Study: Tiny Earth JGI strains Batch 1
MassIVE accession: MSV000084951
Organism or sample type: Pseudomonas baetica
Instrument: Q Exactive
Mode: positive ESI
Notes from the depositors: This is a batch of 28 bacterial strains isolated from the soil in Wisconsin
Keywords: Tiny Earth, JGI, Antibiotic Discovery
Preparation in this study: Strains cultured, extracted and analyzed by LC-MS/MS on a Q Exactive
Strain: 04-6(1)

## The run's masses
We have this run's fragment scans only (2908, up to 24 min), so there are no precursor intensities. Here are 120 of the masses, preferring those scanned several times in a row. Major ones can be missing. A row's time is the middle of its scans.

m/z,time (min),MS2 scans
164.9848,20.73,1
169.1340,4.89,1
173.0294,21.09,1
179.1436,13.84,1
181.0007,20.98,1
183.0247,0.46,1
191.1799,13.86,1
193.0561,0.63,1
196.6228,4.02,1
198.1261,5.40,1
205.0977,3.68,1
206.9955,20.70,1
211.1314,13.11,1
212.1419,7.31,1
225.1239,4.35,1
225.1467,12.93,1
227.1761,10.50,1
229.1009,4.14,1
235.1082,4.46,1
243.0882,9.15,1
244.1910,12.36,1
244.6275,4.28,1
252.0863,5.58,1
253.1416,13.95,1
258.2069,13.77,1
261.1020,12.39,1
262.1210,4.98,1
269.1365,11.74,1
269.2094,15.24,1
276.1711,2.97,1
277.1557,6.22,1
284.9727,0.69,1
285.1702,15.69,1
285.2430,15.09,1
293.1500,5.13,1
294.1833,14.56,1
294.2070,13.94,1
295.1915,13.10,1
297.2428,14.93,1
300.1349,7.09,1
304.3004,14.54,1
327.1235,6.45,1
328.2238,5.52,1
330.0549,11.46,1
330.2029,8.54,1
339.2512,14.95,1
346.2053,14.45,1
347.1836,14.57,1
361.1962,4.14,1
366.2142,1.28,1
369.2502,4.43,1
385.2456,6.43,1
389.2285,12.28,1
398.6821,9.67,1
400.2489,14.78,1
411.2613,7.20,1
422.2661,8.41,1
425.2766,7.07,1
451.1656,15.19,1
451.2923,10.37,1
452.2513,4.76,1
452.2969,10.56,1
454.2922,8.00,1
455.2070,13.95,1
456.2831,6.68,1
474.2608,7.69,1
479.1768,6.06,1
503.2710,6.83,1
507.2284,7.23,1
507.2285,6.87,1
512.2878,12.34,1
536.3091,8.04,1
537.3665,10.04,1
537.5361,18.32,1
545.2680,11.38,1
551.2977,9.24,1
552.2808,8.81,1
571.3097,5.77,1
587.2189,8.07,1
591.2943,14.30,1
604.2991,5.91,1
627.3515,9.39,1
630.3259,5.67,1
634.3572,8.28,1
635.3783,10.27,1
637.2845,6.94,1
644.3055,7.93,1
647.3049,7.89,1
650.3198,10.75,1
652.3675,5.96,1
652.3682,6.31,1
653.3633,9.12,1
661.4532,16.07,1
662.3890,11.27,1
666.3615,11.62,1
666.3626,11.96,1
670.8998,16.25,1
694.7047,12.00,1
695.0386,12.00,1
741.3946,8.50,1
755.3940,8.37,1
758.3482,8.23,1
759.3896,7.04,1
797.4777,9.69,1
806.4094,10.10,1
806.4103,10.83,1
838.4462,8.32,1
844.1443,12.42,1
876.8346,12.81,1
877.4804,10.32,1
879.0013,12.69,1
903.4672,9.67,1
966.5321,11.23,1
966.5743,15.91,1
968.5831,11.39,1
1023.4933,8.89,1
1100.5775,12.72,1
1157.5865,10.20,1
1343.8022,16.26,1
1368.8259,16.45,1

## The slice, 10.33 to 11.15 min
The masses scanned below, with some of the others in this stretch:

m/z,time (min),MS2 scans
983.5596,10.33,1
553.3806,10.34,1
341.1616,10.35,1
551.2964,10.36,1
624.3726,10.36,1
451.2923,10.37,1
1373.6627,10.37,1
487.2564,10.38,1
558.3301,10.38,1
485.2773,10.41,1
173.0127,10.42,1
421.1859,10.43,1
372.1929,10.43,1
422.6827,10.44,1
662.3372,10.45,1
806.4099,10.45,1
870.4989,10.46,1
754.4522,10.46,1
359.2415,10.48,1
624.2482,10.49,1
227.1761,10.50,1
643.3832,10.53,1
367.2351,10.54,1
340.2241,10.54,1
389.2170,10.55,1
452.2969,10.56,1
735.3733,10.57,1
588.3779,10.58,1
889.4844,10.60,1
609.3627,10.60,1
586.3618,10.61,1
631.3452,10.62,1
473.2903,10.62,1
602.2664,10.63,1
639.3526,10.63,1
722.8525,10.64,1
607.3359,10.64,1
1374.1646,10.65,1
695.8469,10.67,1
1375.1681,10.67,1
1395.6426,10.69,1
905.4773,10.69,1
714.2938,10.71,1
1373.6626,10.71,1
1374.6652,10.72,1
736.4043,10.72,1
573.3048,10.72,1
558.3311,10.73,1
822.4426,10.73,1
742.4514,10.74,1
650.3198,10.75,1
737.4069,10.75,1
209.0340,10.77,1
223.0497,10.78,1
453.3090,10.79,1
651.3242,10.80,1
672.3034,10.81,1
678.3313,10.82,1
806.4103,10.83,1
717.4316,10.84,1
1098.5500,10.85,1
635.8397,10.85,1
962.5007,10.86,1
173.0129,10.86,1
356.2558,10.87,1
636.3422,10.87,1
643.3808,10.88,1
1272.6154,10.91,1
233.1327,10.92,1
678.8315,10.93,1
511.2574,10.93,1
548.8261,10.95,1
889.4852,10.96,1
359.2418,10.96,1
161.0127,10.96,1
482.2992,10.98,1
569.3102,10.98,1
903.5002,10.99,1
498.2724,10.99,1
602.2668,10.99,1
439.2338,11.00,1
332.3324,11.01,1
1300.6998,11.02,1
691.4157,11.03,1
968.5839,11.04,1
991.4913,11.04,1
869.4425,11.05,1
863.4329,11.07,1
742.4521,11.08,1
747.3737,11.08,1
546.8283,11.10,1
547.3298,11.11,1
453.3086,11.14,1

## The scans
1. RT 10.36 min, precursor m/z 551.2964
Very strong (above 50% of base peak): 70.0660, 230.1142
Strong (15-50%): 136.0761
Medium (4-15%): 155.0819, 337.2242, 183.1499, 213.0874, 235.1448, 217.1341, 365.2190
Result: Small ions: 155.0819 C7H11N2O2+, 136.0761 C8H10NO+. Possible markers: 136.0761 (tyrosine immonium).

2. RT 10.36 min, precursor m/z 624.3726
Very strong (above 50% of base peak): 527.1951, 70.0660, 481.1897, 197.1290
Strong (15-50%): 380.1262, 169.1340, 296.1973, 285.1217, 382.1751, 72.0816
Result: Likely formula C29H49N7O8 ([M+H]+, ion C29H50N7O8+). (p = 0.93).
Peak formulas, by exact mass:
  382.1751 = C18H26N2O7+•
  296.1973 = C15H26N3O3+
  285.1217 = C13H19NO6+•
  197.1290 = C10H17N2O2+
  169.1340 = C9H17N2O+
  72.0816 = C4H10N+
  70.0660 = C4H8N+

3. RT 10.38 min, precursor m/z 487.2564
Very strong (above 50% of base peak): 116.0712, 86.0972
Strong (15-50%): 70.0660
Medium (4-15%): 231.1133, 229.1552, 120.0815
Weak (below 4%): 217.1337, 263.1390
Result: Ion formula probably C25H35N4O6+. (p = 0.66).
Possible structures for C25H34N4O6 [M+H]+ (probability):
  CC(C)CC(NC(=O)C(Cc1ccccc1)NC(=O)C1CCC(=O)N1)C(=O)N1CCCC1C(=O)O (in silico) 0.14
  none of these 0.86
Peak formulas, by exact mass:
  231.1133 = C13H15N2O2+
  229.1552 = C11H21N2O3+
  120.0815 = C8H10N+
  116.0712 = C5H10NO2+
  86.0972 = C5H12N+
  70.0660 = C4H8N+

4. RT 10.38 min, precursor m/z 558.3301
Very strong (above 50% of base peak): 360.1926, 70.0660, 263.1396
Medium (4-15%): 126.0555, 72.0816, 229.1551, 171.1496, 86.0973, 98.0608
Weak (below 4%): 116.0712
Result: [M+H]+ of C29H43N5O6; a weak lead is CC(C)C(N)C(=O)NC(C(=O)N1CCCC1C(=O)N1CCCC1C(=O)NC(Cc1ccccc1)C(=O)O)C(C)C or something close to it. (p = 0.53).
Possible structures for C29H43N5O6 [M+H]+ (probability):
  CC(C)C(N)C(=O)NC(C(=O)N1CCCC1C(=O)N1CCCC1C(=O)NC(Cc1ccccc1)C(=O)O)C(C)C 0.45
  none of these 0.55
Peak formulas, by exact mass:
  360.1926 = C19H26N3O4+
  263.1396 = C14H19N2O3+
  229.1551 = C11H21N2O3+
  171.1496 = C9H19N2O+
  126.0555 = C6H8NO2+
  98.0608 = C5H8NO+
  86.0973 = C5H12N+
  72.0816 = C4H10N+
  70.0660 = C4H8N+

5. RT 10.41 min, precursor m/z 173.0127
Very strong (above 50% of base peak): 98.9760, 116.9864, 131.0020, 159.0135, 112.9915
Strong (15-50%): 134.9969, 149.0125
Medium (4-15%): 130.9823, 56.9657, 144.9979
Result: Reads as calcium adduct ion (CaC5H9O4+). (p = 0.53)

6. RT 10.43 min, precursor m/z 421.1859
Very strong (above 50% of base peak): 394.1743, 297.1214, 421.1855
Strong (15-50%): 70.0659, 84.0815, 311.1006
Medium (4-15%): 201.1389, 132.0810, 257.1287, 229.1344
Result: Ion formula probably C21H26N4NaO4+. (p = 0.63).
Peak formulas, by exact mass:
  421.1855 = C21H26N4NaO4+ precursor
  394.1743 = C20H25N3NaO4+ loss of HCN
  311.1006 = C15H16N2NaO4+
  297.1214 = C15H18N2NaO3+
  257.1287 = C15H17N2O2+
  229.1344 = C14H17N2O+
  201.1389 = C13H17N2+
  132.0810 = C9H10N+
  84.0815 = C5H10N+
  70.0659 = C4H8N+

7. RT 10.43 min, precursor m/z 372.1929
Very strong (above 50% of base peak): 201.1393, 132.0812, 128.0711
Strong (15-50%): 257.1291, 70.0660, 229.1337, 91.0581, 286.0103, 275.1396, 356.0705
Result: Likely formula C20H25N3O4 ([M+H]+, ion C20H26N3O4+). (p = 0.86). Likely class: Carboxylic acids and derivatives.
Possible structures for C20H25N3O4 [M+H]+ (probability):
  O=C(O)C1CCCN1C(=O)C(Cc1ccccc1)N1CN2CCCC2C1=O (in silico) 0.10
  none of these 0.90
Peak formulas, by exact mass:
  275.1396 = C15H19N2O3+ loss of C5H7NO
  257.1291 = C15H17N2O2+
  229.1337 = C14H17N2O+
  201.1393 = C13H17N2+
  132.0812 = C9H10N+
  128.0711 = C6H10NO2+
  70.0660 = C4H8N+

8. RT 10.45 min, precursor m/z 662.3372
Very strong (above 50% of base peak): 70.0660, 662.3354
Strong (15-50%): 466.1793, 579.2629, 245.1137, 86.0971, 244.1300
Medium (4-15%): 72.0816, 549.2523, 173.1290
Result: Ion formula probably C27H48N7O12+. The call may need more than this one scan. (p = 0.74).
Possible structures for C27H47N7O12 [M+H]+ (probability):
  CC(C)C(NC(=O)C(CCC(=O)O)NC(=O)C(NC(=O)C(NC(=O)C(NC(=O)C(N)CC(N)=O)C(C)C)C(C)O)C(C)O)C(=O)O (in silico) 0.12
  none of these 0.88
Peak formulas, by exact mass:
  662.3354 = C27H48N7O12+ precursor
  579.2629 = C22H39N6O12+ loss of C5H9N
  549.2523 = C21H37N6O11+
  466.1793 = C16H28N5O11+
  245.1137 = C10H17N2O5+
  244.1300 = C10H18N3O4+
  173.1290 = C8H17N2O2+
  86.0971 = C5H12N+
  72.0816 = C4H10N+
  70.0660 = C4H8N+

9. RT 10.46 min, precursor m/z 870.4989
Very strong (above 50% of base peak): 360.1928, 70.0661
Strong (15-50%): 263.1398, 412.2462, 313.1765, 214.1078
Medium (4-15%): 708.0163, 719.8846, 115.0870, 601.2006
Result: Small ions: 115.0870 C5H11N2O+.

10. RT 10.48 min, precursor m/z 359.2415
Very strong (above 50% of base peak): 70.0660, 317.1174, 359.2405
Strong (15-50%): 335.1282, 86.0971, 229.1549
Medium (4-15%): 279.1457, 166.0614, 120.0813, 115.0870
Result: Small ions: 120.0813 C8H10N+, 115.0870 C5H11N2O+, 86.0971 C5H12N+. Possible markers: 86.0971 (leucine or isoleucine immonium).

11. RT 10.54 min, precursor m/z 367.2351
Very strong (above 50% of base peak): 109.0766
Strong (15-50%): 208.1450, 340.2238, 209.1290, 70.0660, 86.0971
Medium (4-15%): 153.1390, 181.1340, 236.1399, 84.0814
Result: Ion formula probably C18H31N4O4+. (p = 0.51).
Peak formulas, by exact mass:
  340.2238 = C17H30N3O4+ loss of HCN
  236.1399 = C12H18N3O2+
  209.1290 = C11H17N2O2+
  208.1450 = C11H18N3O+
  181.1340 = C10H17N2O+
  153.1390 = C9H17N2+
  109.0766 = C6H9N2+
  86.0971 = C5H12N+
  84.0814 = C5H10N+
  70.0660 = C4H8N+

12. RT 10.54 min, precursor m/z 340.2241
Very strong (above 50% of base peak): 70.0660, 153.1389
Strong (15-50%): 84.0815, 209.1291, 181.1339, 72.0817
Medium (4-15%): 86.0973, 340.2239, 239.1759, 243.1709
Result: Likely formula C17H29N3O4 ([M+H]+, ion C17H30N3O4+). (p = 0.76).
Peak formulas, by exact mass:
  340.2239 = C17H30N3O4+ precursor
  243.1709 = C12H23N2O3+ loss of C5H7NO
  239.1759 = C13H23N2O2+
  209.1291 = C11H17N2O2+
  181.1339 = C10H17N2O+
  153.1389 = C9H17N2+
  86.0973 = C5H12N+
  84.0815 = C5H10N+
  72.0817 = C4H10N+
  70.0660 = C4H8N+

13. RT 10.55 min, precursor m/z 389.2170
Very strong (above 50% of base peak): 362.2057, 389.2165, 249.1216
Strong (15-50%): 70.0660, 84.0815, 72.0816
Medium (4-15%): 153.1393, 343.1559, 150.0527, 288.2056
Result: Likely formula C18H30N4O4 ([M+Na]+, ion C18H30N4NaO4+). (p = 0.71).
Peak formulas, by exact mass:
  389.2165 = C18H30N4NaO4+ precursor
  362.2057 = C17H29N3NaO4+ loss of HCN
  288.2056 = C15H27N3NaO+
  249.1216 = C11H18N2NaO3+
  153.1393 = C9H17N2+
  150.0527 = C6H9NNaO2+
  84.0815 = C5H10N+
  72.0816 = C4H10N+
  70.0660 = C4H8N+

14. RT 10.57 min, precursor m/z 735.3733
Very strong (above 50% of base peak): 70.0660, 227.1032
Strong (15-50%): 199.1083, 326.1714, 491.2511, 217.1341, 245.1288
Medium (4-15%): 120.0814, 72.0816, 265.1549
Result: Likely formula C38H50N6O9 ([M+H]+, ion C38H51N6O9+). (p = 0.85).
Peak formulas, by exact mass:
  491.2511 = C24H35N4O7+
  326.1714 = C15H24N3O5+
  265.1549 = C14H21N2O3+
  245.1288 = C14H17N2O2+
  227.1032 = C10H15N2O4+
  217.1341 = C13H17N2O+
  199.1083 = C9H15N2O3+
  120.0814 = C8H10N+
  72.0816 = C4H10N+
  70.0660 = C4H8N+

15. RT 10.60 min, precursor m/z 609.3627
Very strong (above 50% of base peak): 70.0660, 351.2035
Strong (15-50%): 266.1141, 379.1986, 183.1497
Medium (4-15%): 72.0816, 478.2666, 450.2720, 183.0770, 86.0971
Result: Likely formula C29H48N6O8 ([M+H]+, ion C29H49N6O8+). (p = 0.73).
Peak formulas, by exact mass:
  478.2666 = C23H36N5O6+
  450.2720 = C22H36N5O5+
  379.1986 = C18H27N4O5+
  266.1141 = C12H16N3O4+
  183.1497 = C10H19N2O+
  183.0770 = C8H11N2O3+
  86.0971 = C5H12N+
  72.0816 = C4H10N+
  70.0660 = C4H8N+

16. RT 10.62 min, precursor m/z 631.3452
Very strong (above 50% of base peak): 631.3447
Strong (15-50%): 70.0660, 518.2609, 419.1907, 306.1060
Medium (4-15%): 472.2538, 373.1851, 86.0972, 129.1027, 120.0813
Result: Comes out with scan 15, and the two masses fit one molecule, C29H48N6O8, as [M+H]+ there and [M+Na]+ here. So this ion is probably C29H48N6NaO8+.
Peak formulas, by exact mass:
  631.3447 = C29H48N6NaO8+ precursor
  518.2609 = C23H37N5NaO7+
  472.2538 = C22H35N5NaO5+
  306.1060 = C9H16N5O7+
  129.1027 = C6H13N2O+
  120.0813 = C8H10N+
  86.0972 = C5H12N+
  70.0660 = C4H8N+

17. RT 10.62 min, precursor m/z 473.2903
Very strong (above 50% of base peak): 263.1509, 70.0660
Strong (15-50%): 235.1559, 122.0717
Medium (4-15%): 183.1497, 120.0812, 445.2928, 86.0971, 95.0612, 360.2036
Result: Small ions: 122.0717 C6H8N3+, 120.0812 C8H10N+, 95.0612 C5H7N2+, 86.0971 C5H12N+.

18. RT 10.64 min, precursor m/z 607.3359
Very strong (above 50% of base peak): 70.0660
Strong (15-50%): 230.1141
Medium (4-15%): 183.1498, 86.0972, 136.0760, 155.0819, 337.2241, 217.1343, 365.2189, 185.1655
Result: Small ions: 155.0819 C7H11N2O2+, 136.0760 C8H10NO+, 86.0972 C5H12N+.

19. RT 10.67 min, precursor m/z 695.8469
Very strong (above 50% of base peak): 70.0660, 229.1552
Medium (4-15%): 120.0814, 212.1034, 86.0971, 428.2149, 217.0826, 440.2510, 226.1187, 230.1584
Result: Small ions: 120.0814 C8H10N+, 86.0971 C5H12N+.

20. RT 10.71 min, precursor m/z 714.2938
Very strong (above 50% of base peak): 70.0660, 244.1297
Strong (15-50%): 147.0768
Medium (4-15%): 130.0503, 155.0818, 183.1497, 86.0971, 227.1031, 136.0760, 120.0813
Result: Small ions: 155.0818 C7H11N2O2+, 147.0768 C5H11N2O3+, 136.0760 C8H10NO+, 130.0503 C5H8NO3+, 120.0813 C8H10N+, 86.0971 C5H12N+.

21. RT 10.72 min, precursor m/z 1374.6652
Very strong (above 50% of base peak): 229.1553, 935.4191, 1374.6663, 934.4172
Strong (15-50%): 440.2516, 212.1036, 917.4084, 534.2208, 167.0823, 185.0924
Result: Small ions: 167.0823 C8H11N2O2+.

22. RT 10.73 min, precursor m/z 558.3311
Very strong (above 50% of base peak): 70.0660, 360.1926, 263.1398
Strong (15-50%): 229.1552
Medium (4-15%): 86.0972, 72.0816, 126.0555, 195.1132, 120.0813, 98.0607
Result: [M+H]+ of C29H43N5O6; a weak lead is CC(C)C(N)C(=O)NC(C(=O)N1CCCC1C(=O)N1CCCC1C(=O)NC(Cc1ccccc1)C(=O)O)C(C)C or something close to it. (p = 0.53).
Possible structures for C29H43N5O6 [M+H]+ (probability):
  CC(C)C(N)C(=O)NC(C(=O)N1CCCC1C(=O)N1CCCC1C(=O)NC(Cc1ccccc1)C(=O)O)C(C)C 0.45
  none of these 0.55
Peak formulas, by exact mass:
  360.1926 = C19H26N3O4+
  263.1398 = C14H19N2O3+
  229.1552 = C11H21N2O3+
  195.1132 = C10H15N2O2+
  126.0555 = C6H8NO2+
  120.0813 = C8H10N+
  98.0607 = C5H8NO+
  86.0972 = C5H12N+
  72.0816 = C4H10N+
  70.0660 = C4H8N+

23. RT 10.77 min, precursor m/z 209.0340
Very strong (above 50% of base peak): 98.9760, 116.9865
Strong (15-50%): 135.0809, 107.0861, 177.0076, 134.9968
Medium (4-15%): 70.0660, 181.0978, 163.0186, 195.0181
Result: Reads as calcium adduct ion (CaC6H12NO3Na+). (p = 0.71)

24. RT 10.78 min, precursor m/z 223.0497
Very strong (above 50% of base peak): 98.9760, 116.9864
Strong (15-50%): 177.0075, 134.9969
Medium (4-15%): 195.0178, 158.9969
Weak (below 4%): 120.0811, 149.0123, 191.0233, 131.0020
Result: Reads as calcium adduct ion (CaC6H15O6+). (p = 0.97)

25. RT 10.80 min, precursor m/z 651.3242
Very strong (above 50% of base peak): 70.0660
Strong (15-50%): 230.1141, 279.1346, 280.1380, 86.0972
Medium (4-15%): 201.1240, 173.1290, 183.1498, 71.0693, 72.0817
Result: Small ions: 173.1290 C8H17N2O2+, 86.0972 C5H12N+. Possible markers: 86.0972 (leucine or isoleucine immonium).

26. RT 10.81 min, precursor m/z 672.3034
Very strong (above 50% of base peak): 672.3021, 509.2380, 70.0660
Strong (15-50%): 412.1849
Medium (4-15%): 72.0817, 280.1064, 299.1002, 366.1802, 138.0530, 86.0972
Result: Small ions: 86.0972 C5H12N+.

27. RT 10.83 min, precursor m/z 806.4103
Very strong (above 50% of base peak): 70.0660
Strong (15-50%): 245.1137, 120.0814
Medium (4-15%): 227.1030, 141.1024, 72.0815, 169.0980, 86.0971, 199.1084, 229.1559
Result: [M+H]+ of C41H55N7O10; a weak lead is CC(N)C(=O)N1CCCC1C(=O)NC(Cc1ccccc1)C(=O)N1CCCC1C(=O)NC(CCC(=O)O)C(=O)NC(C(=O)NC(Cc1ccccc1)C(=O)O)C(C)C or something close to it. (p = 0.52).
Peak formulas, by exact mass:
  245.1137 = C10H17N2O5+
  229.1559 = C11H21N2O3+
  227.1030 = C10H15N2O4+
  199.1084 = C9H15N2O3+
  169.0980 = C8H13N2O2+
  141.1024 = C7H13N2O+
  120.0814 = C8H10N+
  86.0971 = C5H12N+
  72.0815 = C4H10N+
  70.0660 = C4H8N+

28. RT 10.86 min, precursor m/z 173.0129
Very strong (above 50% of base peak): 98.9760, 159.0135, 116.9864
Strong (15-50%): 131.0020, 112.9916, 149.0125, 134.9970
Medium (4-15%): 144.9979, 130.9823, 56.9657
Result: Reads as calcium adduct ion (CaC5H9O4+). (p = 0.53)

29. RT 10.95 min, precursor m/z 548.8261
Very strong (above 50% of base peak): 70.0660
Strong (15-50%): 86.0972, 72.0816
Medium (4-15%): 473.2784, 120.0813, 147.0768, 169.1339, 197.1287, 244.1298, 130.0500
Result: Small ions: 169.1339 C9H17N2O+, 147.0768 C5H11N2O3+, 130.0500 C5H8NO3+, 120.0813 C8H10N+, 86.0972 C5H12N+. Possible markers: 86.0972 (leucine or isoleucine immonium).

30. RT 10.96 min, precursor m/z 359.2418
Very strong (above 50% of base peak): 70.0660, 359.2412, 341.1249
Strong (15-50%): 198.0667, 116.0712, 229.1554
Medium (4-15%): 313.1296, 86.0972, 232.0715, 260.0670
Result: Small ions: 116.0712 C5H10NO2+, 86.0972 C5H12N+.

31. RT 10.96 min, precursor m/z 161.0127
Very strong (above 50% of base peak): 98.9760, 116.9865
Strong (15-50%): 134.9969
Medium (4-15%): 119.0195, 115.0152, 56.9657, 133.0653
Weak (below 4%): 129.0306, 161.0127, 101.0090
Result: Reads as magnesium adduct ion (MgC4H9O3S+). (p = 0.77)

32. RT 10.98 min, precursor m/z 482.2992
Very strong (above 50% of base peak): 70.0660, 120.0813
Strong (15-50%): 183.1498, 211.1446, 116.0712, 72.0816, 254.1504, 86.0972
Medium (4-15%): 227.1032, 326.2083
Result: Likely formula C23H39N5O6 ([M+H]+, ion C23H40N5O6+). A better scan would help confirm this. (p = 0.77).
Peak formulas, by exact mass:
  326.2083 = C16H28N3O4+
  254.1504 = C12H20N3O3+
  227.1032 = C10H15N2O4+
  211.1446 = C11H19N2O2+
  183.1498 = C10H19N2O+
  120.0813 = C8H10N+
  116.0712 = C5H10NO2+
  86.0972 = C5H12N+
  72.0816 = C4H10N+
  70.0660 = C4H8N+

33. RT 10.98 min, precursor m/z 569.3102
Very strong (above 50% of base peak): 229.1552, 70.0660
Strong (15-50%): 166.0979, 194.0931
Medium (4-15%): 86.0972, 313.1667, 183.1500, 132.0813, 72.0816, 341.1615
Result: Ion formula probably C29H41N6O6+. (p = 0.80).
Peak formulas, by exact mass:
  341.1615 = C18H21N4O3+
  313.1667 = C17H21N4O2+
  229.1552 = C11H21N2O3+
  194.0931 = C9H12N3O2+
  183.1500 = C10H19N2O+
  166.0979 = C8H12N3O+
  132.0813 = C9H10N+
  86.0972 = C5H12N+
  72.0816 = C4H10N+
  70.0660 = C4H8N+

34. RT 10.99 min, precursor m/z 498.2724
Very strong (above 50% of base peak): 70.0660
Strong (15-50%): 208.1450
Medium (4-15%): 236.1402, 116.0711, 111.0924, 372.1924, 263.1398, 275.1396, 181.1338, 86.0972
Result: Likely formula C26H35N5O5 ([M+H]+, ion C26H36N5O5+). (p = 0.83).
Peak formulas, by exact mass:
  372.1924 = C20H26N3O4+
  275.1396 = C15H19N2O3+
  263.1398 = C14H19N2O3+
  236.1402 = C12H18N3O2+
  208.1450 = C11H18N3O+
  181.1338 = C10H17N2O+
  116.0711 = C5H10NO2+
  111.0924 = C6H11N2+
  86.0972 = C5H12N+
  70.0660 = C4H8N+

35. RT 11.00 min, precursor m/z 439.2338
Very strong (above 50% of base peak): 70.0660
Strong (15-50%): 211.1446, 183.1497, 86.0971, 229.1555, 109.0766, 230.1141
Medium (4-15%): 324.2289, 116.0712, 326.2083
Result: Small ions: 116.0712 C5H10NO2+, 109.0766 C6H9N2+, 86.0971 C5H12N+. Possible markers: 86.0971 (leucine or isoleucine immonium).

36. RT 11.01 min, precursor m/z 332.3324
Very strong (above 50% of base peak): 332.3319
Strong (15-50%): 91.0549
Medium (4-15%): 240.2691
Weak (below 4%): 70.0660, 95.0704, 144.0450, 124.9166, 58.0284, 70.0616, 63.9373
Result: [M]+ of C23H42N; a weak lead is Benzyl-dimethyl-tetradecylammonium, CCCCCCCCCCCCCC[N+](C)(C)Cc1ccccc1 or something close to it. (p = 0.62).
Peak formulas, by exact mass:
  332.3319 = C23H42N+ precursor
  240.2691 = C16H34N+ loss of C7H8
  91.0549 = C7H7+
  70.0660 = C4H8N+

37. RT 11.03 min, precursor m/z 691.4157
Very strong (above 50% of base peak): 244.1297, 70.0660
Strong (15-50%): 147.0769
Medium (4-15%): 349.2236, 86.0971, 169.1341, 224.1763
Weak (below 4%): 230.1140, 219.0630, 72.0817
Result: Small ions: 169.1341 C9H17N2O+, 147.0769 C5H11N2O3+, 86.0971 C5H12N+.

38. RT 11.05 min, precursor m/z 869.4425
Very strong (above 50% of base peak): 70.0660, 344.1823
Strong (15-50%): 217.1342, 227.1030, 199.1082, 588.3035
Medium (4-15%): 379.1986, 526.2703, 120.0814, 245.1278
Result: Likely formula C42H60N8O12 ([M+H]+, ion C42H61N8O12+). (p = 0.72).
Peak formulas, by exact mass:
  344.1823 = C15H26N3O6+
  227.1030 = C10H15N2O4+
  217.1342 = C13H17N2O+
  199.1082 = C9H15N2O3+
  120.0814 = C8H10N+
  70.0660 = C4H8N+

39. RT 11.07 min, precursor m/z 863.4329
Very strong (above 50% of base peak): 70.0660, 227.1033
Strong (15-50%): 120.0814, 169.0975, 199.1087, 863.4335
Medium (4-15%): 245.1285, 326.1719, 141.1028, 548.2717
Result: Likely formula C43H58N8O11 ([M+H]+, ion C43H59N8O11+). (p = 0.93).
Peak formulas, by exact mass:
  863.4335 = C43H59N8O11+ precursor
  326.1719 = C15H24N3O5+
  245.1285 = C14H17N2O2+
  227.1033 = C10H15N2O4+
  199.1087 = C9H15N2O3+
  169.0975 = C8H13N2O2+
  141.1028 = C7H13N2O+
  120.0814 = C8H10N+
  70.0660 = C4H8N+

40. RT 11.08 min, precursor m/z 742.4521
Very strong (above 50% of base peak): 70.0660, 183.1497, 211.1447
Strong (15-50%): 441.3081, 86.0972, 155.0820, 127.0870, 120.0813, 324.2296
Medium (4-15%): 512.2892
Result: Likely formula C38H59N7O8 ([M+H]+, ion C38H60N7O8+). (p = 0.98).
Possible structures for C38H59N7O8 [M+H]+ (probability):
  CCC(C)C(NC(=O)C(NC(=O)C1CCCN1C(=O)C(Cc1ccccc1)NC(=O)C1CCCN1C(=O)CN)C(C)CC)C(=O)NC(C(=O)O)C(C)C 0.48
  CCC(C)C(NC(=O)C1CCCN1C(=O)C(Cc1ccccc1)NC(=O)C1CCCN1C(=O)CN)C(=O)NC(CC(C)C)C(=O)NC(C(=O)O)C(C)C 0.12
  none of these 0.40
Peak formulas, by exact mass:
  512.2892 = C27H38N5O5+
  441.3081 = C22H41N4O5+
  324.2296 = C17H30N3O3+
  211.1447 = C11H19N2O2+
  183.1497 = C10H19N2O+
  155.0820 = C7H11N2O2+
  127.0870 = C6H11N2O+
  120.0813 = C8H10N+
  86.0972 = C5H12N+
  70.0660 = C4H8N+

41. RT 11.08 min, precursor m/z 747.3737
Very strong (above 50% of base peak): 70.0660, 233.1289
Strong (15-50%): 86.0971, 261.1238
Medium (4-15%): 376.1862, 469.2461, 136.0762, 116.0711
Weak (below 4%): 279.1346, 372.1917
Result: Likely formula C39H50N6O9 ([M+H]+, ion C39H51N6O9+). (p = 0.97).
Possible structures for C39H50N6O9 [M+H]+ (probability):
  CC(C)CC(NC(=O)C(Cc1ccccc1)NC(=O)C1CCC(=O)N1)C(=O)N1CCCC1C(=O)NC(Cc1ccc(O)cc1)C(=O)N1CCCC1C(=O)O (in silico) 0.10
  none of these 0.90
Peak formulas, by exact mass:
  261.1238 = C14H17N2O3+
  233.1289 = C13H17N2O2+
  136.0762 = C8H10NO+
  116.0711 = C5H10NO2+
  86.0971 = C5H12N+
  70.0660 = C4H8N+

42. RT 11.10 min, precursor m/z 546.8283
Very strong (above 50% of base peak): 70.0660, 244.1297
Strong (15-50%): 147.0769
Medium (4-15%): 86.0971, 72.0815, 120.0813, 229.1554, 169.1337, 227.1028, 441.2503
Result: Small ions: 169.1337 C9H17N2O+, 147.0769 C5H11N2O3+, 120.0813 C8H10N+, 86.0971 C5H12N+, 72.0815 C4H10N+.

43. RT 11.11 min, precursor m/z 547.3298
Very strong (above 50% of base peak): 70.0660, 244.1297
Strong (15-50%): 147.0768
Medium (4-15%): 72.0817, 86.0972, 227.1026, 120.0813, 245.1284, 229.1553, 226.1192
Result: Small ions: 147.0768 C5H11N2O3+, 120.0813 C8H10N+, 86.0972 C5H12N+.

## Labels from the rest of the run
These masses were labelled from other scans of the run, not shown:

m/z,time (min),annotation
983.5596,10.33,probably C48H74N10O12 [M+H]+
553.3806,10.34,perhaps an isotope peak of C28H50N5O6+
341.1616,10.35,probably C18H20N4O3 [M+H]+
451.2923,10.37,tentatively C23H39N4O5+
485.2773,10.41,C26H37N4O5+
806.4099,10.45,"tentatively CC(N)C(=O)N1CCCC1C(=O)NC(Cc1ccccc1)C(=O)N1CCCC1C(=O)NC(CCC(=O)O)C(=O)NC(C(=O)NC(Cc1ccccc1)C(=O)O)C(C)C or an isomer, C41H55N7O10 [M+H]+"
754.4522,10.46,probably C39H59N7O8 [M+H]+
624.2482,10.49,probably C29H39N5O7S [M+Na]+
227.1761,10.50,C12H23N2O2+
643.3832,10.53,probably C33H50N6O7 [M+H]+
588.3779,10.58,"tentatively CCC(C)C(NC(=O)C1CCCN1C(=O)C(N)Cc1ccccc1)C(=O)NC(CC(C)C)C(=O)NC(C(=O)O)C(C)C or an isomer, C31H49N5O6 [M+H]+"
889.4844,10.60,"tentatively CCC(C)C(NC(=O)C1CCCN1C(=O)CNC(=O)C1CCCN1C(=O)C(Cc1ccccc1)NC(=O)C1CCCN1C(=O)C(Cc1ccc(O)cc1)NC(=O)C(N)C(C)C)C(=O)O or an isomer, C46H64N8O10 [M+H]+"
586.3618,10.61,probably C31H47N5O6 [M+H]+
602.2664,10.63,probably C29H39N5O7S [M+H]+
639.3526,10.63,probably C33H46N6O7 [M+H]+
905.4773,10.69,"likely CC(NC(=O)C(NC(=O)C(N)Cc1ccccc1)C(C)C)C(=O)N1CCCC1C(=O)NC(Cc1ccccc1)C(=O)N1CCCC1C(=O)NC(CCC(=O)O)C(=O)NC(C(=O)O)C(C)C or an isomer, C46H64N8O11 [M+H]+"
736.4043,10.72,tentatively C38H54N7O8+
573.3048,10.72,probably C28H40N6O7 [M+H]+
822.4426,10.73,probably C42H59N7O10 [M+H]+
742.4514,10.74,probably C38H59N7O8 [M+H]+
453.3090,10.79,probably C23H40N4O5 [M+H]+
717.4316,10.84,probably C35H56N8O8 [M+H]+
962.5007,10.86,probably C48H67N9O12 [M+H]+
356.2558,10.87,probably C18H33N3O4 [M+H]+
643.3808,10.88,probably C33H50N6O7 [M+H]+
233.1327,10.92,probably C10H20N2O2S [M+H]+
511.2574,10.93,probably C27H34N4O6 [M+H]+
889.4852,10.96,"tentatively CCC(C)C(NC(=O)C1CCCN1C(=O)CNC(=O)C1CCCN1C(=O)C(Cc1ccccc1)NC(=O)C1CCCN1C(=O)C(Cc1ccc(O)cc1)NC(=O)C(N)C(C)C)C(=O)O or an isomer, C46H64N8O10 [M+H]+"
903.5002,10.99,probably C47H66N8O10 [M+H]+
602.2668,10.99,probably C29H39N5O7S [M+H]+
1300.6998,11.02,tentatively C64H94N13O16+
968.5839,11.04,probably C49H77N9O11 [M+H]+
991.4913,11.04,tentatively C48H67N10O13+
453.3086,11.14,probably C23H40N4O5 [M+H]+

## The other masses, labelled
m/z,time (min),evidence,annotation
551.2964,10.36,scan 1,not assigned
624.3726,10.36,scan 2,probably C29H49N7O8 [M+H]+
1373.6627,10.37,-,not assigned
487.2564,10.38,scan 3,tentatively C25H35N4O6+
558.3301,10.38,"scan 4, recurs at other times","tentatively CC(C)C(N)C(=O)NC(C(=O)N1CCCC1C(=O)N1CCCC1C(=O)NC(Cc1ccccc1)C(=O)O)C(C)C or an isomer, C29H43N5O6 [M+H]+ (perhaps background, or a peak's tail)"
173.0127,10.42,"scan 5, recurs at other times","probably a calcium adduct ion (perhaps background, or a peak's tail)"
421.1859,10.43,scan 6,tentatively C21H26N4NaO4+
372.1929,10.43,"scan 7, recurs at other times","probably C20H25N3O4 [M+H]+ (perhaps background, or a peak's tail)"
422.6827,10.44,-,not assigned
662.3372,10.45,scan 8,tentatively C27H48N7O12+
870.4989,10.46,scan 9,not assigned
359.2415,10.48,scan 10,not assigned
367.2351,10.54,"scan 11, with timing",probably [M+H]+ of the molecule that gives 389.2170 (C18H30N4O4)
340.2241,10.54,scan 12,probably C17H29N3O4 [M+H]+
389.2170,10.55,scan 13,probably C18H30N4O4 [M+Na]+
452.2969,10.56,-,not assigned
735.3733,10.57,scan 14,probably C38H50N6O9 [M+H]+
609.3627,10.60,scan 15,probably C29H48N6O8 [M+H]+
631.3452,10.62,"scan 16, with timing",probably [M+Na]+ of the molecule that gives 609.3627 (C29H48N6O8)
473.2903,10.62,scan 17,not assigned
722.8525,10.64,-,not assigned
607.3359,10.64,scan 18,not assigned
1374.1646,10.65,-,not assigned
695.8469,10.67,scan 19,not assigned
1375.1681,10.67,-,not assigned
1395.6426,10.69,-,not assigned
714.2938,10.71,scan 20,not assigned
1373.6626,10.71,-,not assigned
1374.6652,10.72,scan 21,not assigned
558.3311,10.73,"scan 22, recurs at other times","tentatively CC(C)C(N)C(=O)NC(C(=O)N1CCCC1C(=O)N1CCCC1C(=O)NC(Cc1ccccc1)C(=O)O)C(C)C or an isomer, C29H43N5O6 [M+H]+ (perhaps background, or a peak's tail)"
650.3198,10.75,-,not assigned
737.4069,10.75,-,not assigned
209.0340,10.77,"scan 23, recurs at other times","probably a calcium adduct ion (perhaps background, or a peak's tail)"
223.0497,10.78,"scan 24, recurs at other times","probably a calcium adduct ion (perhaps background, or a peak's tail)"
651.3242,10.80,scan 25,not assigned
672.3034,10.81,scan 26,not assigned
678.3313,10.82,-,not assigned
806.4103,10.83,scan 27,"tentatively CC(N)C(=O)N1CCCC1C(=O)NC(Cc1ccccc1)C(=O)N1CCCC1C(=O)NC(CCC(=O)O)C(=O)NC(C(=O)NC(Cc1ccccc1)C(=O)O)C(C)C or an isomer, C41H55N7O10 [M+H]+"
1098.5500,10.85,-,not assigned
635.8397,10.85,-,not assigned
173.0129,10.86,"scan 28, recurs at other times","probably a calcium adduct ion (perhaps background, or a peak's tail)"
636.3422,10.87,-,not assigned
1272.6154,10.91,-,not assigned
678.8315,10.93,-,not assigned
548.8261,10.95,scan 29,not assigned
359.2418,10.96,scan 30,not assigned
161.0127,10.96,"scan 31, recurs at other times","probably a magnesium adduct ion (perhaps background, or a peak's tail)"
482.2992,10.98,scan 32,probably C23H39N5O6 [M+H]+
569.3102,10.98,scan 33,tentatively C29H41N6O6+
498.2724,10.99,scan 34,probably C26H35N5O5 [M+H]+
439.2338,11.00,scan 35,not assigned
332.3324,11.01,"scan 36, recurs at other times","tentatively Benzyl-dimethyl-tetradecylammonium or an isomer, C23H42N [M]+, usually a lab contaminant (perhaps background, or a peak's tail)"
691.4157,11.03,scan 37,not assigned
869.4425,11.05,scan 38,probably C42H60N8O12 [M+H]+
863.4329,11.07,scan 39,probably C43H58N8O11 [M+H]+
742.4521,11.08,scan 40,probably C38H59N7O8 [M+H]+
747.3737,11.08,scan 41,probably C39H50N6O9 [M+H]+
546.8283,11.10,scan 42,not assigned
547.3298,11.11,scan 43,not assigned

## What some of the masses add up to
- At 10.55 min, 2 masses probably come from one molecule, C18H30N4O4: 389.2170 [M+Na]+ and 367.2351 [M+H]+.
- At 10.60 min, 2 masses probably come from one molecule, C29H48N6O8: 609.3627 [M+H]+ and 631.3452 [M+Na]+.